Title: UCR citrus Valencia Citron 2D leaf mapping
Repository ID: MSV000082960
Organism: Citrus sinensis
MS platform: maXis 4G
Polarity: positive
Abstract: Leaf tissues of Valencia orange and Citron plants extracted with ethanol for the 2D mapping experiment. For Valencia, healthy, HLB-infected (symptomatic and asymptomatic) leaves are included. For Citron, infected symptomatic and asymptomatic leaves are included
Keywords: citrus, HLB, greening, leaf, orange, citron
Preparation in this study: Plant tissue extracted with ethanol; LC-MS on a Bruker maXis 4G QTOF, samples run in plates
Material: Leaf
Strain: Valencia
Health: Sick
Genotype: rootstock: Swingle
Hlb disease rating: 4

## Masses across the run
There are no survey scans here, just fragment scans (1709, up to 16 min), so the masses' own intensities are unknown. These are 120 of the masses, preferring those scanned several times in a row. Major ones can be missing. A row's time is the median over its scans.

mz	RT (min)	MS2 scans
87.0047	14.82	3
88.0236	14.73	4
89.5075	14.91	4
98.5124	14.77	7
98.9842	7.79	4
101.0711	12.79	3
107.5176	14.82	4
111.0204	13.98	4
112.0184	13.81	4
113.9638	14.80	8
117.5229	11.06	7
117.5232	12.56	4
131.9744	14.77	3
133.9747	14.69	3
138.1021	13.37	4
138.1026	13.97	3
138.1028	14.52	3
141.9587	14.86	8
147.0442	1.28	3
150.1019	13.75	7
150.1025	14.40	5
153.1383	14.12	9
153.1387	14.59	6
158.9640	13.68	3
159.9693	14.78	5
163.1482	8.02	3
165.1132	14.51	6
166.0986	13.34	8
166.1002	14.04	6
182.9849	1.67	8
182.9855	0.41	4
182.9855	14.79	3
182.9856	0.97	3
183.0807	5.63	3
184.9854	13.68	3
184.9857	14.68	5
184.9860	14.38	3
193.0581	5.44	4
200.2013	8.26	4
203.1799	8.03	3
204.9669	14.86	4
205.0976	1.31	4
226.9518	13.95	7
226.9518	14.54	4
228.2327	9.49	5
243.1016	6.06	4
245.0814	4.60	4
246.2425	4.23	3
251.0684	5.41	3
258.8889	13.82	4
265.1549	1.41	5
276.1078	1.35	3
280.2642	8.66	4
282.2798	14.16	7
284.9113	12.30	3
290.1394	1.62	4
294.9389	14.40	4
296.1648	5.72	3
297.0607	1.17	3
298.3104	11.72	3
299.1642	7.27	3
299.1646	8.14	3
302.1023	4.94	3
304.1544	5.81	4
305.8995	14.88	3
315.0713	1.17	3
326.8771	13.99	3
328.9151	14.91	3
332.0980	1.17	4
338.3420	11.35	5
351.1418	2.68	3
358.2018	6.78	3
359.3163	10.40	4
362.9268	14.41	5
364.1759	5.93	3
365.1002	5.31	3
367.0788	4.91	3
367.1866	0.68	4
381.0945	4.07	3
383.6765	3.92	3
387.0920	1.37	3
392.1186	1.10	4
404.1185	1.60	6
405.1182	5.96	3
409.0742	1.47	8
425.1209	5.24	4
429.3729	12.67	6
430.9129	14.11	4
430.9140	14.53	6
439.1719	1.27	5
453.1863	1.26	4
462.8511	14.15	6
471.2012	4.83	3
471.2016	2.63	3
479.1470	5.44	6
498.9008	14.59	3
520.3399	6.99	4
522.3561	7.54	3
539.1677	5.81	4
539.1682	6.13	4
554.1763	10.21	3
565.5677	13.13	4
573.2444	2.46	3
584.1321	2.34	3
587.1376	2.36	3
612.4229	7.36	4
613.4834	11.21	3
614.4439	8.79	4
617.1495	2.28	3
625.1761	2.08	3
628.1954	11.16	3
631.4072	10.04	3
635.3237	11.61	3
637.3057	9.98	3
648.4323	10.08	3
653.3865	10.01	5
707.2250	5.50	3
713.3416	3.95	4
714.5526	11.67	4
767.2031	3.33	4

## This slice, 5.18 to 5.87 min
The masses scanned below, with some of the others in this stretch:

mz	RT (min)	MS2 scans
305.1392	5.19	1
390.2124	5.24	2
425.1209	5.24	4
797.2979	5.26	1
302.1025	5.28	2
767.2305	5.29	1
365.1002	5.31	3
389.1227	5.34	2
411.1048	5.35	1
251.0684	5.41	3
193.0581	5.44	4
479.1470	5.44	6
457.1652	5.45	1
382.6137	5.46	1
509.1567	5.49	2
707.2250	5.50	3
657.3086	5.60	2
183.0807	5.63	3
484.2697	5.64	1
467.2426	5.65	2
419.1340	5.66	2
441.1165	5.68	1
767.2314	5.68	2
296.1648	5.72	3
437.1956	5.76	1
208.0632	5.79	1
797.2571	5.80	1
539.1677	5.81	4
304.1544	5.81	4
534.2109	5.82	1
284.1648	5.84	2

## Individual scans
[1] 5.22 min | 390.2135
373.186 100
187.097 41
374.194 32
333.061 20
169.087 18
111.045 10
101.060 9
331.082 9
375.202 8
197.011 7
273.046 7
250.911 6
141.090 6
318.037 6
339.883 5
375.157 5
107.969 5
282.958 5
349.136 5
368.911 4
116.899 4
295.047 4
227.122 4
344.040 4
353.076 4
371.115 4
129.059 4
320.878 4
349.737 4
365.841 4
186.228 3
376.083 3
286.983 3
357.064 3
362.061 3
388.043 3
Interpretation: C18H32NO8+; most likely C18H28O8 as [M+NH4]+. No structure assigned.
Fragment ions: 374.194 C18H30O8+•; 373.186 C18H29O8+; 187.097 C9H15O4+; 169.087 C9H13O3+; 101.060 C5H9O2+
Candidates for C18H28O8 [M+NH4]+, with the chance of each: O=C1CCCCC(=O)OCCCOC(=O)CCCCC(=O)OCCCO1 (in silico): 0.09; CC1COC(=O)CCCCC(=O)OC(C)COC(=O)CCCCC(=O)O1 (in silico): 0.05; CC1COC(=O)CCCCC(=O)OCC(C)OC(=O)CCCCC(=O)O1 (in silico): 0.03; not listed: 0.83

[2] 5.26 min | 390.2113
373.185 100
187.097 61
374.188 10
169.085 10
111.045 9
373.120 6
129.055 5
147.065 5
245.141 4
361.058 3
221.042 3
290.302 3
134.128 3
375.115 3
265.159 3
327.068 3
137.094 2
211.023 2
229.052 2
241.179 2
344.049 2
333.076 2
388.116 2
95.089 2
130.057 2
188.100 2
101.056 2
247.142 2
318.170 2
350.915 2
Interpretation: Ion formula C18H32NO8+; adduct and structure open.
Fragment ions: 373.185 C18H29O8+; 187.097 C9H15O4+; 169.085 C9H13O3+; 147.065 C6H11O4+; 129.055 C6H9O3+

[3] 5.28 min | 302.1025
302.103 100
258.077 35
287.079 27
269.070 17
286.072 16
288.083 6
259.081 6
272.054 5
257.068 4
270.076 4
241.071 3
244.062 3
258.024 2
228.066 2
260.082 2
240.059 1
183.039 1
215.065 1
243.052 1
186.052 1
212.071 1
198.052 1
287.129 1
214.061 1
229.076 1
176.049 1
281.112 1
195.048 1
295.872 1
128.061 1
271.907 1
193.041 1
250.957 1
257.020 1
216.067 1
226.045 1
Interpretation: C16H16NO5+; most likely C16H15NO5 as [M+H]+. No structure assigned. Likely class: Quinolines and derivatives.
Fragment ions: 302.103 C16H16NO5+ precursor; 287.079 C15H13NO5+•; 286.072 C15H12NO5+; 272.054 C14H10NO5+; 258.077 C14H12NO4+; 257.068 C14H11NO4+•; 228.066 C13H10NO3+
Candidates for C16H15NO5 [M+H]+, with the chance of each: Citpressine I, COc1cc(O)c2c(=O)c3ccc(O)c(OC)c3n(C)c2c1: 0.22; 1-hydroxy-3,5,6-trimethoxy-10H-acridin-9-one, COc1cc(O)c2c(=O)c3ccc(OC)c(OC)c3[nH]c2c1: 0.04; grandisine I, COc1cc(O)c2c(=O)c3ccc(OC)c(O)c3n(C)c2c1: 0.04; not listed: 0.70

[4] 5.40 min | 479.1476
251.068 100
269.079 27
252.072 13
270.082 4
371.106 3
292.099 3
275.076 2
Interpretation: Ion formula C28H24NaO6+; adduct and structure open.
Fragment ions: 269.079 C14H14NaO4+; 251.068 C14H12NaO3+

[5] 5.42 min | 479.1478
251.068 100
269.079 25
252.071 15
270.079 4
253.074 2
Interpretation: Ion formula C28H24NaO6+; adduct and structure open. Likely class: Coumarins and derivatives.
Fragment ions: 251.068 C14H12NaO3+

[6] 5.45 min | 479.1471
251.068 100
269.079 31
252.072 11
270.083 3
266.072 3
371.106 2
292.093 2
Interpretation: Ion formula C28H24NaO6+; adduct and structure open. Likely class: Coumarins and derivatives.
Fragment ions: 269.079 C14H14NaO4+; 251.068 C14H12NaO3+

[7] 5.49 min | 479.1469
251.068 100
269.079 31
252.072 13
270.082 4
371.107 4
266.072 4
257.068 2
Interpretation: Ion formula C28H24NaO6+; adduct and structure open. Likely class: Coumarins and derivatives.
Fragment ions: 371.107 C27H15O2+; 269.079 C14H14NaO4+; 251.068 C14H12NaO3+

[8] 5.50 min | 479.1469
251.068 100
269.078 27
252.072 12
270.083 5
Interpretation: Ion formula C28H24NaO6+; adduct and structure open. Likely class: Coumarins and derivatives.
Fragment ions: 269.078 C14H14NaO4+; 251.068 C14H12NaO3+

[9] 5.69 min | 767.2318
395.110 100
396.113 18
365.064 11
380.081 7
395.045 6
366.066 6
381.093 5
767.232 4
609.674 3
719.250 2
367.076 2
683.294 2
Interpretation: Ion formula C40H40NaO14+; adduct and structure open. Likely class: Flavonoids.
Fragment ions: 767.232 C40H40NaO14+ precursor; 395.110 C20H20NaO7+

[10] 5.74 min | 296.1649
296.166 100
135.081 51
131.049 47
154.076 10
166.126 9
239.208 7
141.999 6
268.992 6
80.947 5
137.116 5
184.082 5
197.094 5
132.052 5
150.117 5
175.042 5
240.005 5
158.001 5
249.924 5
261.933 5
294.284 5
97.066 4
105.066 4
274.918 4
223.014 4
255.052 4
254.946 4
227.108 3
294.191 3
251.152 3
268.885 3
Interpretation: Ion formula C19H22NO2+; adduct and structure open.
Fragment ions: 296.166 C19H22NO2+ precursor; 227.108 C15H15O2+; 135.081 C9H11O+; 131.049 C9H7O+

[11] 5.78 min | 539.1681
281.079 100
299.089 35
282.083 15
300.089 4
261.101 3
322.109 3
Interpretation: Ion formula C30H28NaO8+; adduct and structure open.
Fragment ions: 299.089 C15H16NaO5+; 281.079 C15H14NaO4+

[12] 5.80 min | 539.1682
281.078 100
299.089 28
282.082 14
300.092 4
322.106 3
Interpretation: Ion formula C30H28NaO8+; adduct and structure open.
Fragment ions: 299.089 C15H16NaO5+; 281.078 C15H14NaO4+

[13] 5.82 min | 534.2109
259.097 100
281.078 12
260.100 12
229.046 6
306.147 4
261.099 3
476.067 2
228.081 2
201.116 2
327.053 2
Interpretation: Best ion formula, uncertain: C30H32NO8+.
Fragment ions: 259.097 C15H15O4+

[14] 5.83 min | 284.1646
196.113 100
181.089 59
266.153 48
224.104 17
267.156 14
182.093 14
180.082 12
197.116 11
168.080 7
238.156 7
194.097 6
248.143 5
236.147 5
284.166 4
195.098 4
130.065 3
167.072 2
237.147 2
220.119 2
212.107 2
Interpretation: C18H22NO2+; most likely C18H21NO2 as [M+H]+. No structure assigned.
Fragment ions: 284.166 C18H22NO2+ precursor; 266.153 C18H20NO+; 248.143 C18H18N+; 196.113 C14H14N+; 194.097 C14H12N+; 181.089 C13H11N+•; 168.080 C12H10N+

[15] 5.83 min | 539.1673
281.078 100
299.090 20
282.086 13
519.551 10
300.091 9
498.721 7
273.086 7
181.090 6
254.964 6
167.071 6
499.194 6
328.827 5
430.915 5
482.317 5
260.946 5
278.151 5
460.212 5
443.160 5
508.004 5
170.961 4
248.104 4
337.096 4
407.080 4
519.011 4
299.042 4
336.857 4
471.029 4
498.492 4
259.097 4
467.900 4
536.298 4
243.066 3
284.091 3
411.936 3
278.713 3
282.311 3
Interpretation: Ion formula C30H28NaO8+; adduct and structure open.
Fragment ions: 443.160 C29H24NaO3+; 282.086 C15H15NaO4+•; 281.078 C15H14NaO4+; 167.071 C9H11O3+

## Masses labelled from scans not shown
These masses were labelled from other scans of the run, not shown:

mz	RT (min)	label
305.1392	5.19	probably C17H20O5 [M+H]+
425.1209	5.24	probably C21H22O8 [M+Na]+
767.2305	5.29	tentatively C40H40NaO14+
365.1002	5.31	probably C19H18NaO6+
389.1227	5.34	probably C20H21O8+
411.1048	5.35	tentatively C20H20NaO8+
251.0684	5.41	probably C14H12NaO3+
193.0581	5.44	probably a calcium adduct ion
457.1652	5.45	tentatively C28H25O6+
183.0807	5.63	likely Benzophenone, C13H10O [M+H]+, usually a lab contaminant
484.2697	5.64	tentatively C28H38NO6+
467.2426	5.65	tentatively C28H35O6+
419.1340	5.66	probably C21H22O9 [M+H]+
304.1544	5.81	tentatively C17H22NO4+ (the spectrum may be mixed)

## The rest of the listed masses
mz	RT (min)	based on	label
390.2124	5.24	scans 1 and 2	probably C18H28O8 [M+NH4]+
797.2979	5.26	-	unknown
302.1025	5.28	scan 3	probably C16H15NO5 [M+H]+
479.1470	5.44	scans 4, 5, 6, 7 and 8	C28H24NaO6+
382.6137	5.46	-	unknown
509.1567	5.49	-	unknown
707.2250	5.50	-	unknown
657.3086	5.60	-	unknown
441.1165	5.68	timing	probably [M+Na]+ of the molecule that gives 419.1340 (C21H22O9)
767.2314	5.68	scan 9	C40H40NaO14+
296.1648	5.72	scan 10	C19H22NO2+
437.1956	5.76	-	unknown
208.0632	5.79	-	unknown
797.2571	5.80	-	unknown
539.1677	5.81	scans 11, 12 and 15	C30H28NaO8+
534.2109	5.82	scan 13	tentatively C30H32NO8+
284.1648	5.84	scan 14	probably C18H21NO2 [M+H]+

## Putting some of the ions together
- At 5.66 min, 2 masses probably come from one molecule, C21H22O9: 419.1340 [M+H]+ and 441.1165 [M+Na]+.